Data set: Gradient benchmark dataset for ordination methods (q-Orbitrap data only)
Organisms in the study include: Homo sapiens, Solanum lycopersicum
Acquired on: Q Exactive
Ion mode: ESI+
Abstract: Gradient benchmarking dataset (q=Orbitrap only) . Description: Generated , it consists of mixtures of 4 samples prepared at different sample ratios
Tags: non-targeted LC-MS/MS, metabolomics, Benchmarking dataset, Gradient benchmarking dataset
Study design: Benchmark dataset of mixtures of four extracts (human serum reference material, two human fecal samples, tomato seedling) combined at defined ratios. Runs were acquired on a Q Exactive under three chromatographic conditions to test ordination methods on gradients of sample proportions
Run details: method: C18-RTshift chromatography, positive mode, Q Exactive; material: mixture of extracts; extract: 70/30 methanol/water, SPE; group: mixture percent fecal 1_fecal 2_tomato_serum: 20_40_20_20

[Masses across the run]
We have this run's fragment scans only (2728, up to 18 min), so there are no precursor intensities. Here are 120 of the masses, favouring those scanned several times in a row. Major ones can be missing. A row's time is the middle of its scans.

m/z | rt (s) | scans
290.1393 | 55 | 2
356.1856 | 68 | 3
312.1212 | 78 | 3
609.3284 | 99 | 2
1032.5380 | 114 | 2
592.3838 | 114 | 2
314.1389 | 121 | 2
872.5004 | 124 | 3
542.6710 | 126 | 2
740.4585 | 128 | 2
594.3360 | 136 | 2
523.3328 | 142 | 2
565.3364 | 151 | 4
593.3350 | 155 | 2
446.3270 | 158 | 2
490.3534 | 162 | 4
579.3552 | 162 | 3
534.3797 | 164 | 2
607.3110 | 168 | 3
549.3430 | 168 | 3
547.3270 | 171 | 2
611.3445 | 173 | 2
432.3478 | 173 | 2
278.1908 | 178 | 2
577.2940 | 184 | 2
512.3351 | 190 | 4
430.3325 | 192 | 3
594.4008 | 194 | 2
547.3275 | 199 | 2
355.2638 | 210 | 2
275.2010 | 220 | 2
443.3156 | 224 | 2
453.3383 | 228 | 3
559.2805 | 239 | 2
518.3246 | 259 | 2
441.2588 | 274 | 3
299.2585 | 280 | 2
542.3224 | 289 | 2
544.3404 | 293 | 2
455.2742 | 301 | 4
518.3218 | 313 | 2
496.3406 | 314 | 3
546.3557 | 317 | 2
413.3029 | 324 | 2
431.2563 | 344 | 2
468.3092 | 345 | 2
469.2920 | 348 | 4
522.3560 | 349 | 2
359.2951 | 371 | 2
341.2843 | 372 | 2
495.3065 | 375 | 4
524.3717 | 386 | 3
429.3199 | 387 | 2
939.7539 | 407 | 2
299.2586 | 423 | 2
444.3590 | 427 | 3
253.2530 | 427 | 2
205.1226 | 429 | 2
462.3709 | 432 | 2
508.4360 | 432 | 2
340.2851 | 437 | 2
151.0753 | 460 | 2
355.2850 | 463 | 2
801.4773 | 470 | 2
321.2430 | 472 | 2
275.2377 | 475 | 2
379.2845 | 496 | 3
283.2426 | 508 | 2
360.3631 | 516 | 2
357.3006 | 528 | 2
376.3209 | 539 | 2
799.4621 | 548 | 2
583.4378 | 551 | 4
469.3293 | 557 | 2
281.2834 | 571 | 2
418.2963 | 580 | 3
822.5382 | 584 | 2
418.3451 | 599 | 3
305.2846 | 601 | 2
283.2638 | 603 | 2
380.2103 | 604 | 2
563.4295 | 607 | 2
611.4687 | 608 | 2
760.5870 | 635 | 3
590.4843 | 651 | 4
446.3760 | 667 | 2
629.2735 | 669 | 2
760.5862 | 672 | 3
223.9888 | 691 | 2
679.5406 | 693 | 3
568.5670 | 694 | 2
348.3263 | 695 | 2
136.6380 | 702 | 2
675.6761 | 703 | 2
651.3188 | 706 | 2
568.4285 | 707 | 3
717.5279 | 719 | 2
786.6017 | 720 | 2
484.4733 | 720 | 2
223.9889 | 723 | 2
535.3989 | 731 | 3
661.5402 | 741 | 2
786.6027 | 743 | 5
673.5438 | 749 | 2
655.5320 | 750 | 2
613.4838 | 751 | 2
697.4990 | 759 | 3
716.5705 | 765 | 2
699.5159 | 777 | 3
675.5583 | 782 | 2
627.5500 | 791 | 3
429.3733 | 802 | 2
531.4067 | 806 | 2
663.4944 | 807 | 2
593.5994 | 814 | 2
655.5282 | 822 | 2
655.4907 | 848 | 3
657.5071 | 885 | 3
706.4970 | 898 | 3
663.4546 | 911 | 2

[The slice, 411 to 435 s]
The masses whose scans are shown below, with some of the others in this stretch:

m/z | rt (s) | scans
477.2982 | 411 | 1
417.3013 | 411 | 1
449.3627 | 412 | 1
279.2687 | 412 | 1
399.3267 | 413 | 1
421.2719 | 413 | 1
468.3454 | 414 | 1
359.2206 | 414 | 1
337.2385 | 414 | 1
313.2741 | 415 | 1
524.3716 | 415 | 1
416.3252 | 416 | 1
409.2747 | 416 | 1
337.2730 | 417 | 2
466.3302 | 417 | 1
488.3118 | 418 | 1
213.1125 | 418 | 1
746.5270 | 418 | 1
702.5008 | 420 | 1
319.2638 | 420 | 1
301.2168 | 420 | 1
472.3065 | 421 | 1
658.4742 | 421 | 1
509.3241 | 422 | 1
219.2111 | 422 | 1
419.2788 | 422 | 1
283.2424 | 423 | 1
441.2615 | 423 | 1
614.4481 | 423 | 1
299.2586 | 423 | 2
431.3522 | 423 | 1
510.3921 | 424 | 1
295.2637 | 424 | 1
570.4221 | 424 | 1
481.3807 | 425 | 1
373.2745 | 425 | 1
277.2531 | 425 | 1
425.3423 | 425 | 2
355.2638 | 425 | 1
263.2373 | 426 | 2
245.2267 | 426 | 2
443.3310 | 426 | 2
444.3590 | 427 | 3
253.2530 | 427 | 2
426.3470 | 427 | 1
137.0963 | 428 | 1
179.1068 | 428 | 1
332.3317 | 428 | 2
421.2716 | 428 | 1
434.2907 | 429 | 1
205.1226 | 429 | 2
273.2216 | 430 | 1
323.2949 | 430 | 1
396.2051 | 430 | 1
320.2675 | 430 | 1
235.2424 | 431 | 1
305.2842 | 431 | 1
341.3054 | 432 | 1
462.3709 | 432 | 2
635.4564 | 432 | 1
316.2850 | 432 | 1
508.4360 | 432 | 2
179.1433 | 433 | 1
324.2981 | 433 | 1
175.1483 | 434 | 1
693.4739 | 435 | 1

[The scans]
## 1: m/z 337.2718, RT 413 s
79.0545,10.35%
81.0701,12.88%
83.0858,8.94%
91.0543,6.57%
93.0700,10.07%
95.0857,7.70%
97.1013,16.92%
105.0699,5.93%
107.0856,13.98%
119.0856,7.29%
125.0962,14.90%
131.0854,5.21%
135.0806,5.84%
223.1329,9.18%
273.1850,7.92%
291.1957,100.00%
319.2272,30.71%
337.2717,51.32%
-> Fragments with one fitting formula: 135.0806 C9H11O+, 131.0854 C10H11+, 125.0962 C8H13O+, 119.0856 C9H11+, 107.0856 C8H11+, 105.0699 C8H9+, 97.1013 C7H13+, 95.0857 C7H11+, 93.0700 C7H9+, 91.0543 C7H7+, 83.0858 C6H11+, 81.0701 C6H9+, 79.0545 C6H7+. Formula: undetermined. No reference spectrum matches.

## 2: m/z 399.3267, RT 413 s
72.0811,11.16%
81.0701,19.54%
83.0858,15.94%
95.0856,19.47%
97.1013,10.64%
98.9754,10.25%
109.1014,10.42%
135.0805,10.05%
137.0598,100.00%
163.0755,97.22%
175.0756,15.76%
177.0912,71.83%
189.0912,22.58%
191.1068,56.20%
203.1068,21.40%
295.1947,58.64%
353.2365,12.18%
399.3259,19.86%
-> Ion C27H43O2+, likely [M+H]+ of C27H42O2; structure open. Estimated probability 0.73.
Peak assignments: m/z 81.0701 C6H9+; m/z 83.0858 C6H11+; m/z 95.0856 C7H11+; m/z 97.1013 C7H13+; m/z 109.1014 C8H13+; m/z 135.0805 C9H11O+; m/z 137.0598 C8H9O2+; m/z 163.0755 C10H11O2+; m/z 175.0756 C11H11O2+; m/z 177.0912 C11H13O2+; m/z 189.0912 C12H13O2+; m/z 191.1068 C12H15O2+; m/z 203.1068 C13H15O2+; m/z 399.3259 C27H43O2+ precursor

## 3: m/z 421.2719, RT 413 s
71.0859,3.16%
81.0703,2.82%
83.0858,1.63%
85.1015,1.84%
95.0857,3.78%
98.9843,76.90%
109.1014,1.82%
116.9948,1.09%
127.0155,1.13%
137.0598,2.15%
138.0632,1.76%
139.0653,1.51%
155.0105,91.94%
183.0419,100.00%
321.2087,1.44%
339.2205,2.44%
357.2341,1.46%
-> Best ion formula, uncertain: C21H42O6P+. Estimated probability 0.58.
Peak assignments: m/z 98.9843 H4O4P+; m/z 155.0105 C3H8O5P+; m/z 183.0419 C5H12O5P+

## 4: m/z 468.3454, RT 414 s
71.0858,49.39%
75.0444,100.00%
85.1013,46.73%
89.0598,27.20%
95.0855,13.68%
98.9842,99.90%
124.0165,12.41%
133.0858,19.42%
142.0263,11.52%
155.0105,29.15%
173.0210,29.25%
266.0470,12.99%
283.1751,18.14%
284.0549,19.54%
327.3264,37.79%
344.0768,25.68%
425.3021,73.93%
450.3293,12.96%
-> Tentatively the lipid LPE O-18:0 (C23H50NO6P, [M+H]+). Estimated probability 0.50.
Peak assignments: m/z 71.0858 C5H11+; m/z 75.0444 C3H7O2+; m/z 85.1013 C6H13+; m/z 95.0855 C7H11+; m/z 98.9842 H4O4P+; m/z 124.0165 C2H7NO3P+; m/z 142.0263 C2H9NO4P+; m/z 155.0105 C3H8O5P+; m/z 173.0210 C3H10O6P+; m/z 327.3264 C21H43O2+; m/z 425.3021 C21H46O6P+ (loss of C2H5N)

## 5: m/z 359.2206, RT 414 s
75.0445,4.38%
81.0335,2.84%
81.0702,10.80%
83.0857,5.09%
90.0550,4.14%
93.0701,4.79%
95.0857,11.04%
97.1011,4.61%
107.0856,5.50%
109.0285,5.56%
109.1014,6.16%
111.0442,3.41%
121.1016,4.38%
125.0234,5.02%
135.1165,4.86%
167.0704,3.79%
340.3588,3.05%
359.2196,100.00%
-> Tentatively the lipid FA 18:4;O2 ethyl ester (C20H32O4, [M+Na]+). Another ion of the same compound would help confirm this. Estimated probability 0.57.
Peak assignments: m/z 75.0445 C3H7O2+; m/z 81.0335 C5H5O+; m/z 81.0702 C6H9+; m/z 83.0857 C6H11+; m/z 93.0701 C7H9+; m/z 95.0857 C7H11+; m/z 97.1011 C7H13+; m/z 107.0856 C8H11+; m/z 109.0285 C6H5O2+; m/z 109.1014 C8H13+; m/z 111.0442 C6H7O2+; m/z 125.0234 C6H5O3+; m/z 167.0704 C9H11O3+; m/z 359.2196 C20H32NaO4+ precursor

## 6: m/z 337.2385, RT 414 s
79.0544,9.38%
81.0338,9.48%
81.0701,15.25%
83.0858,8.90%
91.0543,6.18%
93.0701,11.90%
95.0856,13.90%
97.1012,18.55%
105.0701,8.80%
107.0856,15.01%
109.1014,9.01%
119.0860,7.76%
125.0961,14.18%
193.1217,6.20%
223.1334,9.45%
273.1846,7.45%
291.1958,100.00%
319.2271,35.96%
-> Appears at about the same time as scan 5, and together they fit one molecule, C20H32O4, as [M+Na]+ there and [M+H]+ here. Tentatively the lipid FA 18:4;O2 ethyl ester (C20H32O4, [M+H]+). Estimated probability 0.62.
Peak assignments: m/z 79.0544 C6H7+; m/z 81.0338 C5H5O+; m/z 81.0701 C6H9+; m/z 83.0858 C6H11+; m/z 91.0543 C7H7+; m/z 93.0701 C7H9+; m/z 95.0856 C7H11+; m/z 97.1012 C7H13+; m/z 105.0701 C8H9+; m/z 107.0856 C8H11+; m/z 109.1014 C8H13+; m/z 119.0860 C9H11+; m/z 125.0961 C8H13O+; m/z 193.1217 C12H17O2+; m/z 223.1334 C13H19O3+; m/z 273.1846 C18H25O2+; m/z 291.1958 C18H27O3+ (loss of C2H6O); m/z 319.2271 C20H31O3+ (loss of H2O)

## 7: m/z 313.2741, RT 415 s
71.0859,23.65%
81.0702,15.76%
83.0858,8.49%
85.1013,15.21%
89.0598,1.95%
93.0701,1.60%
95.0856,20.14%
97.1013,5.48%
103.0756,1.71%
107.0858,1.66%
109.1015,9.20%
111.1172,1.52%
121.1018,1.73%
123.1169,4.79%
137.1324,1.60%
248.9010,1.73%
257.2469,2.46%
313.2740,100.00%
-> Likely the lipid MG 16:0 (C19H38O4, [M+H-H2O]+). Estimated probability 0.88.
Peak assignments: m/z 71.0859 C5H11+; m/z 81.0702 C6H9+; m/z 83.0858 C6H11+; m/z 85.1013 C6H13+; m/z 93.0701 C7H9+; m/z 95.0856 C7H11+; m/z 97.1013 C7H13+; m/z 103.0756 C5H11O2+; m/z 107.0858 C8H11+; m/z 109.1015 C8H13+; m/z 111.1172 C8H15+; m/z 123.1169 C9H15+; m/z 137.1324 C10H17+; m/z 257.2469 C16H33O2+ (loss of C3H4O); m/z 313.2740 C19H37O3+ precursor

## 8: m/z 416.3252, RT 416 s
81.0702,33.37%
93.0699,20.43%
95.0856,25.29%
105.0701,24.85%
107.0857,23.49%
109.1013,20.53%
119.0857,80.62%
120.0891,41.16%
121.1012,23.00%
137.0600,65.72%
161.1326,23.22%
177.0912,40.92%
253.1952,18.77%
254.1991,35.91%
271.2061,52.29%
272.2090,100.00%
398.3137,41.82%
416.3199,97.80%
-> Ion C27H43O3+, likely [M+H]+ of C27H42O3; structure open. The selected precursor is its M+1 isotope peak. Estimated probability 0.75.

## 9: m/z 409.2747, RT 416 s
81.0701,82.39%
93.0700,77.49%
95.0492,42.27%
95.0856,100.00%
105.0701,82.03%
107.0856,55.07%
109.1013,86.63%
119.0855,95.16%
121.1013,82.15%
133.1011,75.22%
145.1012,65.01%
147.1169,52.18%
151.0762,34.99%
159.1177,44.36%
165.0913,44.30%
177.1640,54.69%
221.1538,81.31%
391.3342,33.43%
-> The ion is C27H37O3+. Estimated probability 0.99.
Peak assignments: m/z 81.0701 C6H9+; m/z 93.0700 C7H9+; m/z 95.0492 C6H7O+; m/z 95.0856 C7H11+; m/z 105.0701 C8H9+; m/z 107.0856 C8H11+; m/z 109.1013 C8H13+; m/z 119.0855 C9H11+; m/z 145.1012 C11H13+; m/z 147.1169 C11H15+; m/z 151.0762 C9H11O2+; m/z 159.1177 C12H15+; m/z 165.0913 C10H13O2+; m/z 177.1640 C13H21+; m/z 221.1538 C14H21O2+

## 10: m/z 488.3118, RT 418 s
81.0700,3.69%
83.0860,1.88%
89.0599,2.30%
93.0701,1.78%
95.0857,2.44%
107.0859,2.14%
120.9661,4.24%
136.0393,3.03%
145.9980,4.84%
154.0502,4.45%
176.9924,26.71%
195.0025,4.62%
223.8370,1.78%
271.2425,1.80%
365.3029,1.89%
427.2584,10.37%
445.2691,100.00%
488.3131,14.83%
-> Tentatively the lipid LPE O-18:1 (C23H48NO6P, [M+Na]+). Estimated probability 0.53.
Peak assignments: m/z 145.9980 C2H6NNaO3P+; m/z 154.0502 C7H8NO3+; m/z 176.9924 C3H7NaO5P+; m/z 195.0025 C3H9NaO6P+; m/z 427.2584 C21H41NaO5P+ (loss of C2H7NO); m/z 445.2691 C21H43NaO6P+ (loss of C2H5N); m/z 488.3131 C23H48NNaO6P+ precursor

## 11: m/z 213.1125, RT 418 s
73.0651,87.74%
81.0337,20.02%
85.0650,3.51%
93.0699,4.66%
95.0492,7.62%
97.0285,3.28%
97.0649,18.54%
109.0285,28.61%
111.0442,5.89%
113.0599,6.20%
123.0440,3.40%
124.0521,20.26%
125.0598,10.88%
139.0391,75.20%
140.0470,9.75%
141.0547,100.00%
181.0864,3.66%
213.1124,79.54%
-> Ion C11H17O4+, likely [M+H]+ of C11H16O4; structure open. Estimated probability 0.84.
Peak assignments: m/z 73.0651 C4H9O+; m/z 81.0337 C5H5O+; m/z 93.0699 C7H9+; m/z 95.0492 C6H7O+; m/z 97.0649 C6H9O+; m/z 109.0285 C6H5O2+; m/z 111.0442 C6H7O2+; m/z 113.0599 C6H9O2+; m/z 124.0521 C7H8O2+•; m/z 125.0598 C7H9O2+ (loss of C4H8O2); m/z 139.0391 C7H7O3+ (loss of C4H10O); m/z 141.0547 C7H9O3+ (loss of C4H8O); m/z 213.1124 C11H17O4+ precursor

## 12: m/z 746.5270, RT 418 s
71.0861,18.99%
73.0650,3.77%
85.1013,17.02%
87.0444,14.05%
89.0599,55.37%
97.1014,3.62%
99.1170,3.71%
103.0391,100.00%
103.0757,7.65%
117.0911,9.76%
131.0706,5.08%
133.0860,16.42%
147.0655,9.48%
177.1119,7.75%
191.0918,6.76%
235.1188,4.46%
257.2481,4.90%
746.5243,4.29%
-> Ion C36H76NO14+, likely [M+NH4]+ of C36H72O14; structure open. Estimated probability 0.98.
Peak assignments: m/z 71.0861 C5H11+; m/z 85.1013 C6H13+; m/z 87.0444 C4H7O2+; m/z 89.0599 C4H9O2+; m/z 103.0391 C4H7O3+; m/z 103.0757 C5H11O2+; m/z 117.0911 C6H13O2+; m/z 131.0706 C6H11O3+; m/z 147.0655 C6H11O4+; m/z 177.1119 C8H17O4+; m/z 191.0918 C8H15O5+; m/z 235.1188 C10H19O6+; m/z 257.2481 C16H33O2+; m/z 746.5243 C36H76NO14+ precursor
Chance of each structure for C36H72O14 [M+NH4]+: CCCCCCCCCCCCOCCOCCOCCOCCOCCOCCOCCOCCOCCOCCOCCOCC(=O)O (0.49); CCCCCCCCCCCCOCCOCCOC(=O)COCCOCCOCCOCCOCCOCCOCCOCCOCCO (in silico) (0.04); not listed (0.47)

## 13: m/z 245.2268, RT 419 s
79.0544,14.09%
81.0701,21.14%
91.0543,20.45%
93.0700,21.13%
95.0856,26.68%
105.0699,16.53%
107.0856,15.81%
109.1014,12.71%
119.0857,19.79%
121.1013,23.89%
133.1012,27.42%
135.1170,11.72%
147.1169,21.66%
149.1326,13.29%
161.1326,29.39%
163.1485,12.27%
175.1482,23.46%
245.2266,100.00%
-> The ion is C18H29+. Estimated probability 1.00.
Peak assignments: m/z 79.0544 C6H7+; m/z 81.0701 C6H9+; m/z 91.0543 C7H7+; m/z 93.0700 C7H9+; m/z 95.0856 C7H11+; m/z 105.0699 C8H9+; m/z 107.0856 C8H11+; m/z 109.1014 C8H13+; m/z 119.0857 C9H11+; m/z 147.1169 C11H15+ (loss of C7H14); m/z 149.1326 C11H17+ (loss of C7H12); m/z 161.1326 C12H17+ (loss of C6H12); m/z 163.1485 C12H19+ (loss of C6H10); m/z 175.1482 C13H19+ (loss of C5H10); m/z 245.2266 C18H29+ precursor

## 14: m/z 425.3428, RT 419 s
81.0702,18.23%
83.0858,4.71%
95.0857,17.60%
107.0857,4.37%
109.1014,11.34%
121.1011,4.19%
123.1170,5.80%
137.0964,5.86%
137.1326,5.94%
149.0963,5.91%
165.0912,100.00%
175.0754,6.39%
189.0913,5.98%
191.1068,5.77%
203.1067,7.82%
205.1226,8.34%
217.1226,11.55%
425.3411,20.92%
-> Ion C29H45O2+, likely [M+H]+ of C29H44O2; structure open. Estimated probability 0.93. Class: Prenol lipids.
Peak assignments: m/z 81.0702 C6H9+; m/z 83.0858 C6H11+; m/z 95.0857 C7H11+; m/z 107.0857 C8H11+; m/z 109.1014 C8H13+; m/z 123.1170 C9H15+; m/z 137.0964 C9H13O+; m/z 137.1326 C10H17+; m/z 149.0963 C10H13O+; m/z 165.0912 C10H13O2+; m/z 175.0754 C11H11O2+; m/z 189.0913 C12H13O2+; m/z 191.1068 C12H15O2+; m/z 203.1067 C13H15O2+; m/z 205.1226 C13H17O2+; m/z 217.1226 C14H17O2+; m/z 425.3411 C29H45O2+ precursor
Chance of each structure for C29H44O2 [M+H]+: alpha-Tocotrienol, CC(C)=CCCC(C)=CCCC(C)=CCCC1(C)CCc2c(C)c(O)c(C)c(C)c2O1 (0.55); C=CC(=C(C)CCC=C(C)CCCC(C)C)C1(C)CCc2c(C)c(O)c(C)c(C)c2O1 (0.03); not listed (0.42)

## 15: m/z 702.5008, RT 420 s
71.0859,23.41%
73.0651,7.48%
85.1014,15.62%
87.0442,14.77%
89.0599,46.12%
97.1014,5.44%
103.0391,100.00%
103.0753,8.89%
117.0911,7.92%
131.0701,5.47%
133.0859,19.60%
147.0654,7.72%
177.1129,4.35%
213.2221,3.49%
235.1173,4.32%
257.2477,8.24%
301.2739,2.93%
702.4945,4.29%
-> Tentatively CCCCCCCCCCCCOCCOCCOCCOCCOCCOCCOCCOCCOCCOCCOCC(=O)O or a related isomer (C34H68O13, [M+NH4]+). Estimated probability 0.52.
Peak assignments: m/z 71.0859 C5H11+; m/z 73.0651 C4H9O+; m/z 85.1014 C6H13+; m/z 87.0442 C4H7O2+; m/z 89.0599 C4H9O2+; m/z 97.1014 C7H13+; m/z 103.0391 C4H7O3+; m/z 103.0753 C5H11O2+; m/z 117.0911 C6H13O2+; m/z 131.0701 C6H11O3+; m/z 147.0654 C6H11O4+; m/z 177.1129 C8H17O4+; m/z 235.1173 C10H19O6+; m/z 257.2477 C16H33O2+; m/z 702.4945 C34H72NO13+ precursor
Chance of each structure for C34H68O13 [M+NH4]+: CCCCCCCCCCCCOCCOCCOCCOCCOCCOCCOCCOCCOCCOCCOCC(=O)O (0.37); not listed (0.63)

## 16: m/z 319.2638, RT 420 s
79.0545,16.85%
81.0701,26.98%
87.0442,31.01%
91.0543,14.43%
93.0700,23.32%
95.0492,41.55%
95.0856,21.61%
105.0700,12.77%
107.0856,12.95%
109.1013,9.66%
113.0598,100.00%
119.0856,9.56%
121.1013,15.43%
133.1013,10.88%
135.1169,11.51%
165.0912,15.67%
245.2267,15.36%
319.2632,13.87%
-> The ion is C21H35O2+. Estimated probability 1.00.
Peak assignments: m/z 79.0545 C6H7+; m/z 81.0701 C6H9+; m/z 87.0442 C4H7O2+; m/z 91.0543 C7H7+; m/z 93.0700 C7H9+; m/z 95.0492 C6H7O+; m/z 95.0856 C7H11+; m/z 105.0700 C8H9+; m/z 107.0856 C8H11+; m/z 109.1013 C8H13+; m/z 113.0598 C6H9O2+; m/z 119.0856 C9H11+; m/z 165.0912 C10H13O2+; m/z 245.2267 C18H29+ (loss of C3H6O2); m/z 319.2632 C21H35O2+ precursor

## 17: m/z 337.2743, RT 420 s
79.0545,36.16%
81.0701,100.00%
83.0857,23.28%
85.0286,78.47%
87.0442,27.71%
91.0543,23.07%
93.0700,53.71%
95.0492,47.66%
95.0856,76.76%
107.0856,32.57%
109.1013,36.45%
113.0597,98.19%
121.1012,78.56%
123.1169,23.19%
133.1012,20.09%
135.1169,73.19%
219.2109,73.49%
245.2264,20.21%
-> Level 3: related to FA 20:2, with +CO (+27.9949 Da). Ion C21H37O3+, neutral C21H36O3. Treat the relationship as a lead only.
Peak assignments: m/z 79.0545 C6H7+; m/z 81.0701 C6H9+; m/z 83.0857 C6H11+; m/z 91.0543 C7H7+; m/z 93.0700 C7H9+; m/z 95.0492 C6H7O+; m/z 95.0856 C7H11+; m/z 107.0856 C8H11+; m/z 109.1013 C8H13+; m/z 113.0597 C6H9O2+; m/z 123.1169 C9H15+

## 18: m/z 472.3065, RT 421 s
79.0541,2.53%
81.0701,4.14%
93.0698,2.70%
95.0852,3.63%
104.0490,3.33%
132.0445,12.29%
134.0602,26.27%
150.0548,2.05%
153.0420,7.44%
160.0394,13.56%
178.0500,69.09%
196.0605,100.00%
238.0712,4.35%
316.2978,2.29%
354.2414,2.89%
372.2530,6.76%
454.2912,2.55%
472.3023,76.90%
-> Tentative formulas, best first: C28H42NO5+, score 0.89. Assuming C28H42NO5+: fragment formulas: 372.2530 C23H34NO3+, 238.0712 C11H12NO5+, 196.0605 C9H10NO4+, 178.0500 C9H8NO3+, 160.0394 C9H6NO2+, 134.0602 C8H8NO+, 132.0445 C8H6NO+, 81.0701 C6H9+. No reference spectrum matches.

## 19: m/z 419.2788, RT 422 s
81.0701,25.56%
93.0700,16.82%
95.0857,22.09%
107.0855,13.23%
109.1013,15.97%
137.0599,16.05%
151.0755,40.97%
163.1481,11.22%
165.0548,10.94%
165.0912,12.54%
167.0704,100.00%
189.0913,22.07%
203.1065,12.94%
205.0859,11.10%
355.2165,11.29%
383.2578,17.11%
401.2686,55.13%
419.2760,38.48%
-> The ion is C25H39O5+. Estimated probability 0.99.
Peak assignments: m/z 81.0701 C6H9+; m/z 93.0700 C7H9+; m/z 95.0857 C7H11+; m/z 107.0855 C8H11+; m/z 109.1013 C8H13+; m/z 137.0599 C8H9O2+; m/z 151.0755 C9H11O2+; m/z 163.1481 C12H19+; m/z 165.0548 C9H9O3+; m/z 165.0912 C10H13O2+; m/z 167.0704 C9H11O3+; m/z 189.0913 C12H13O2+; m/z 203.1065 C13H15O2+; m/z 205.0859 C12H13O3+; m/z 383.2578 C25H35O3+ (loss of 2 H2O); m/z 401.2686 C25H37O4+ (loss of H2O); m/z 419.2760 C25H39O5+ precursor

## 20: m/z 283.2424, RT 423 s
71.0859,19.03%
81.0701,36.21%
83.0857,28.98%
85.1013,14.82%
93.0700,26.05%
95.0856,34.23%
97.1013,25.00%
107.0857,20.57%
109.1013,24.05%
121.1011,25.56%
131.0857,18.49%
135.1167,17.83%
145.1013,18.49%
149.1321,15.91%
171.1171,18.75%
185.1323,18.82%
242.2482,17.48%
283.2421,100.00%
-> Best ion formula, uncertain: C21H31+. Estimated probability 0.56.
Peak assignments: m/z 71.0859 C5H11+; m/z 81.0701 C6H9+; m/z 83.0857 C6H11+; m/z 85.1013 C6H13+; m/z 93.0700 C7H9+; m/z 95.0856 C7H11+; m/z 97.1013 C7H13+; m/z 107.0857 C8H11+; m/z 109.1013 C8H13+; m/z 131.0857 C10H11+; m/z 145.1013 C11H13+; m/z 149.1321 C11H17+; m/z 171.1171 C13H15+; m/z 185.1323 C14H17+ (loss of C7H14); m/z 283.2421 C21H31+ precursor

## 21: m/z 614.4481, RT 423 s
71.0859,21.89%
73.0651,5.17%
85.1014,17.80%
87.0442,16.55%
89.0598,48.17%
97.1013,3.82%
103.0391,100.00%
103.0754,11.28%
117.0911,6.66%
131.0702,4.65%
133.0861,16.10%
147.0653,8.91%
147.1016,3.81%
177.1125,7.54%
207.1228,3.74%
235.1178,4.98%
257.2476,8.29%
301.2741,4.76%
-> Ion C30H64NO11+, likely [M+NH4]+ of C30H60O11; structure open. Estimated probability 1.00.
Peak assignments: m/z 71.0859 C5H11+; m/z 73.0651 C4H9O+; m/z 85.1014 C6H13+; m/z 87.0442 C4H7O2+; m/z 89.0598 C4H9O2+; m/z 103.0391 C4H7O3+; m/z 103.0754 C5H11O2+; m/z 117.0911 C6H13O2+; m/z 131.0702 C6H11O3+; m/z 147.0653 C6H11O4+; m/z 177.1125 C8H17O4+; m/z 235.1178 C10H19O6+; m/z 257.2476 C16H33O2+; m/z 301.2741 C18H37O3+
Chance of each structure for C30H60O11 [M+NH4]+: CCCCCCCCCCCCOCCOCCOCCOCCOCCOCCOCCOCCOCC(=O)O (0.52); not listed (0.48)

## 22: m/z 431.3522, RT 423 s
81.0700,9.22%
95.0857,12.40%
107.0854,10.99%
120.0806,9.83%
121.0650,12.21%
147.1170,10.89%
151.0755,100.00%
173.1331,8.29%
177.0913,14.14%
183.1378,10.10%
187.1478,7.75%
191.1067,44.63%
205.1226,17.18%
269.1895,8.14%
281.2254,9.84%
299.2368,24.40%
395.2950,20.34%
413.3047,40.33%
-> Best ion formula, uncertain: C28H47O3+. Estimated probability 0.69.
Peak assignments: m/z 81.0700 C6H9+; m/z 95.0857 C7H11+; m/z 107.0854 C8H11+; m/z 121.0650 C8H9O+; m/z 147.1170 C11H15+; m/z 151.0755 C9H11O2+; m/z 173.1331 C13H17+; m/z 177.0913 C11H13O2+; m/z 183.1378 C11H19O2+; m/z 187.1478 C14H19+; m/z 191.1067 C12H15O2+; m/z 205.1226 C13H17O2+; m/z 299.2368 C21H31O+

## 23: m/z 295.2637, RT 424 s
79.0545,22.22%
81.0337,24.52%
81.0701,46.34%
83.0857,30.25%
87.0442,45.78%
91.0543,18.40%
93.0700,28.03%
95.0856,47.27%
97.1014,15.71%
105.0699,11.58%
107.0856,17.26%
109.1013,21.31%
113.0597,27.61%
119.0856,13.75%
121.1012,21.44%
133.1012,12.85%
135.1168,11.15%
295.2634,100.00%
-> The ion is C19H35O2+. Estimated probability 0.99.
Peak assignments: m/z 79.0545 C6H7+; m/z 81.0337 C5H5O+; m/z 81.0701 C6H9+; m/z 83.0857 C6H11+; m/z 87.0442 C4H7O2+; m/z 91.0543 C7H7+; m/z 93.0700 C7H9+; m/z 95.0856 C7H11+; m/z 97.1014 C7H13+; m/z 105.0699 C8H9+; m/z 107.0856 C8H11+; m/z 109.1013 C8H13+; m/z 113.0597 C6H9O2+; m/z 119.0856 C9H11+; m/z 295.2634 C19H35O2+ precursor

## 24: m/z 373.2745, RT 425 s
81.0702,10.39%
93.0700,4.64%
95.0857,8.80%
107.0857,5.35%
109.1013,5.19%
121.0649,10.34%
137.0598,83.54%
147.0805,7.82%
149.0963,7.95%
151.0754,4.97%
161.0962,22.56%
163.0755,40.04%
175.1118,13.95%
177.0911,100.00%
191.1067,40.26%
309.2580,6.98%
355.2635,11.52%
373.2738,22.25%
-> The ion is C24H37O3+. Estimated probability 1.00.
Peak assignments: m/z 81.0702 C6H9+; m/z 93.0700 C7H9+; m/z 95.0857 C7H11+; m/z 107.0857 C8H11+; m/z 109.1013 C8H13+; m/z 121.0649 C8H9O+; m/z 137.0598 C8H9O2+; m/z 147.0805 C10H11O+; m/z 149.0963 C10H13O+; m/z 151.0754 C9H11O2+; m/z 161.0962 C11H13O+; m/z 163.0755 C10H11O2+; m/z 175.1118 C12H15O+; m/z 177.0911 C11H13O2+; m/z 191.1067 C12H15O2+; m/z 309.2580 C23H33+ (loss of CH2O2 + H2O); m/z 355.2635 C24H35O2+ (loss of H2O); m/z 373.2738 C24H37O3+ precursor

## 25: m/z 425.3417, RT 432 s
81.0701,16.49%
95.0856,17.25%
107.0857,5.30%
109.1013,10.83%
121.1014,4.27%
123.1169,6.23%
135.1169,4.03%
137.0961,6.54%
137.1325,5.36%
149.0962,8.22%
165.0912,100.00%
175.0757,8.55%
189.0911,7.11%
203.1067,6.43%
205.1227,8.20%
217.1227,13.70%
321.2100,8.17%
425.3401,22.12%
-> Ion C29H45O2+, likely [M+H]+ of C29H44O2; structure open. Estimated probability 0.92.
Peak assignments: m/z 81.0701 C6H9+; m/z 95.0856 C7H11+; m/z 107.0857 C8H11+; m/z 109.1013 C8H13+; m/z 123.1169 C9H15+; m/z 137.0961 C9H13O+; m/z 137.1325 C10H17+; m/z 149.0962 C10H13O+; m/z 165.0912 C10H13O2+; m/z 175.0757 C11H11O2+; m/z 189.0911 C12H13O2+; m/z 203.1067 C13H15O2+; m/z 205.1227 C13H17O2+; m/z 217.1227 C14H17O2+; m/z 425.3401 C29H45O2+ precursor
Chance of each structure for C29H44O2 [M+H]+: alpha-Tocotrienol, CC(C)=CCCC(C)=CCCC(C)=CCCC1(C)CCc2c(C)c(O)c(C)c(C)c2O1 (0.55); C=CC(=C(C)CCC=C(C)CCCC(C)C)C1(C)CCc2c(C)c(O)c(C)c(C)c2O1 (0.03); not listed (0.42)

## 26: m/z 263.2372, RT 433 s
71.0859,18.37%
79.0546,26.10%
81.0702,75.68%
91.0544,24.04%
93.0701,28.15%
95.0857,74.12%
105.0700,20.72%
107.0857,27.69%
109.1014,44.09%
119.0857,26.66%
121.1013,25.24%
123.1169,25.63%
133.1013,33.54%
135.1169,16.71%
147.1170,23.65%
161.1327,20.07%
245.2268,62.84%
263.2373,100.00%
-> The ion is C18H31O+. Estimated probability 1.00.
Peak assignments: m/z 71.0859 C5H11+; m/z 79.0546 C6H7+; m/z 81.0702 C6H9+; m/z 91.0544 C7H7+; m/z 93.0701 C7H9+; m/z 95.0857 C7H11+; m/z 105.0700 C8H9+; m/z 107.0857 C8H11+; m/z 109.1014 C8H13+; m/z 119.0857 C9H11+; m/z 123.1169 C9H15+; m/z 147.1170 C11H15+; m/z 161.1327 C12H17+; m/z 245.2268 C18H29+ (loss of H2O); m/z 263.2373 C18H31O+ precursor

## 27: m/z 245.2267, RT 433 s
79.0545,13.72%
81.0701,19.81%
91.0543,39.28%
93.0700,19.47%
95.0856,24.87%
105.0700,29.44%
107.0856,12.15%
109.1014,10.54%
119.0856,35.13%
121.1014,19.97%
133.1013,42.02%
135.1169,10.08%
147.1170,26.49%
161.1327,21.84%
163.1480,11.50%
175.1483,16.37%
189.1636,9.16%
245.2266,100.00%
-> The ion is C18H29+. Estimated probability 1.00.
Peak assignments: m/z 79.0545 C6H7+; m/z 81.0701 C6H9+; m/z 91.0543 C7H7+; m/z 93.0700 C7H9+; m/z 95.0856 C7H11+; m/z 105.0700 C8H9+; m/z 107.0856 C8H11+; m/z 109.1014 C8H13+; m/z 119.0856 C9H11+; m/z 147.1170 C11H15+ (loss of C7H14); m/z 161.1327 C12H17+ (loss of C6H12); m/z 163.1480 C12H19+ (loss of C6H10); m/z 175.1483 C13H19+ (loss of C5H10); m/z 189.1636 C14H21+ (loss of C4H8); m/z 245.2266 C18H29+ precursor

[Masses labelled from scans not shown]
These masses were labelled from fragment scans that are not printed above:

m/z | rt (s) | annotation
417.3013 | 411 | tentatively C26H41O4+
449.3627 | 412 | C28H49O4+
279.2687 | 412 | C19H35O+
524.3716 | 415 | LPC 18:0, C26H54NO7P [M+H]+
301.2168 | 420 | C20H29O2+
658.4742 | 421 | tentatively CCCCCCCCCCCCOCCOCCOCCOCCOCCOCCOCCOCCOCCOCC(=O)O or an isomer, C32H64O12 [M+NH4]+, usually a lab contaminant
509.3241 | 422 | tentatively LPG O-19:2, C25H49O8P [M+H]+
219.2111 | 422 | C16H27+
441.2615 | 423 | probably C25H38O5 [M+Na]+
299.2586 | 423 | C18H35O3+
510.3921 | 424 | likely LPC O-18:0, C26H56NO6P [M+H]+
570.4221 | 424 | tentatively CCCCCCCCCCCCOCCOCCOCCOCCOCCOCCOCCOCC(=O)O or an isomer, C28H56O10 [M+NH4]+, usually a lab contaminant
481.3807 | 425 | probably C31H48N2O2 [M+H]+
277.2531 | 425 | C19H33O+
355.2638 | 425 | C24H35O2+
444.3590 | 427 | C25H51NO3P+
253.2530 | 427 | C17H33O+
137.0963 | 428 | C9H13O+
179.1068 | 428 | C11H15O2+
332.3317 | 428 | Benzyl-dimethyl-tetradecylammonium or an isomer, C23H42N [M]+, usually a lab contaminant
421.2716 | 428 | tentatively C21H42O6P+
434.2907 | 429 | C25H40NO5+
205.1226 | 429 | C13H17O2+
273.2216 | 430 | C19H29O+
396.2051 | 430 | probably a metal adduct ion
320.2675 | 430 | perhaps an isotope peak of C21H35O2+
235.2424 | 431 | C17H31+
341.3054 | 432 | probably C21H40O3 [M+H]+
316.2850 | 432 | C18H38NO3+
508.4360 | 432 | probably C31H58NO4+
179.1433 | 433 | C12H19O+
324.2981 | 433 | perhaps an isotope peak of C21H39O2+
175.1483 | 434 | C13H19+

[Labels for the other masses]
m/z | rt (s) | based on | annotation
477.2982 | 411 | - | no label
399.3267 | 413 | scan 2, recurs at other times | probably C27H42O2 [M+H]+ (perhaps background, or a peak's tail)
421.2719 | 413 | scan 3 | tentatively C21H42O6P+
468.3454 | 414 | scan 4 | tentatively LPE O-18:0, C23H50NO6P [M+H]+
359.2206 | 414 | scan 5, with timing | probably [M+Na]+ of the molecule that gives 337.2385 (tentatively FA 18:4;O2 ethyl ester)
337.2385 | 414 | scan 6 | tentatively FA 18:4;O2 ethyl ester, C20H32O4 [M+H]+
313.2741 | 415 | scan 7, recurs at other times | likely MG 16:0, C19H38O4 [M+H-H2O]+ (perhaps background, or a peak's tail)
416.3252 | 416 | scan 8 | perhaps an isotope peak of C27H43O3+
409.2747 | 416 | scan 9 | C27H37O3+
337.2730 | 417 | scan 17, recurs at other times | C21H37O3+ (perhaps background, or a peak's tail)
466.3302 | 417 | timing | probably [M+H]+ of the molecule that gives 488.3118 (tentatively LPE O-18:1)
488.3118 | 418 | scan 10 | tentatively LPE O-18:1, C23H48NO6P [M+Na]+
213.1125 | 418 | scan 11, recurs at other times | probably C11H16O4 [M+H]+ (perhaps background, or a peak's tail)
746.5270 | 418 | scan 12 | probably C36H72O14 [M+NH4]+
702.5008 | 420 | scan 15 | tentatively CCCCCCCCCCCCOCCOCCOCCOCCOCCOCCOCCOCCOCCOCCOCC(=O)O or an isomer, C34H68O13 [M+NH4]+, usually a lab contaminant
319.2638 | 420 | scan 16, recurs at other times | C21H35O2+ (perhaps background, or a peak's tail)
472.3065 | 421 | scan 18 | no label
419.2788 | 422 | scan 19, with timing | probably [M+H]+ of the molecule that gives 441.2615 (C25H38O5)
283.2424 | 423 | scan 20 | tentatively C21H31+
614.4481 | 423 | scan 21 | probably C30H60O11 [M+NH4]+
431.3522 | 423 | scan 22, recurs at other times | tentatively C28H47O3+ (perhaps background, or a peak's tail)
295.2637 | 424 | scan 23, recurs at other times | C19H35O2+ (perhaps background, or a peak's tail)
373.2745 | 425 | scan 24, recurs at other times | C24H37O3+ (perhaps background, or a peak's tail)
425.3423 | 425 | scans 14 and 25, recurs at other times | probably C29H44O2 [M+H]+ (perhaps background, or a peak's tail)
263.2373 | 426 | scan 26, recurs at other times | C18H31O+ (perhaps background, or a peak's tail)
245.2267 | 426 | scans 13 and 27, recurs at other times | C18H29+ (perhaps background, or a peak's tail)
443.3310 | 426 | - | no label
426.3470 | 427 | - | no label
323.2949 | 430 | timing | probably [M+H-H2O]+ of the molecule that gives 341.3054 (C21H40O3)
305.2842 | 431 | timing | probably [M+H-2H2O]+ of the molecule that gives 341.3054 (C21H40O3)
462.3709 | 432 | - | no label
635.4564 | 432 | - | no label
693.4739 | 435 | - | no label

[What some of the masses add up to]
- At 414 s, 2 masses probably come from one molecule, tentatively FA 18:4;O2 ethyl ester (C20H32O4): 337.2385 [M+H]+ and 359.2206 [M+Na]+.
- At 418 s, 2 masses probably come from one molecule, tentatively LPE O-18:1 (C23H48NO6P): 488.3118 [M+Na]+ and 466.3302 [M+H]+.
- At 423 s, 2 masses probably come from one molecule, C25H38O5: 441.2615 [M+Na]+ and 419.2788 [M+H]+.
- At 432 s, 3 masses probably come from one molecule, C21H40O3: 341.3054 [M+H]+, 323.2949 [M+H-H2O]+ and 305.2842 [M+H-2H2O]+.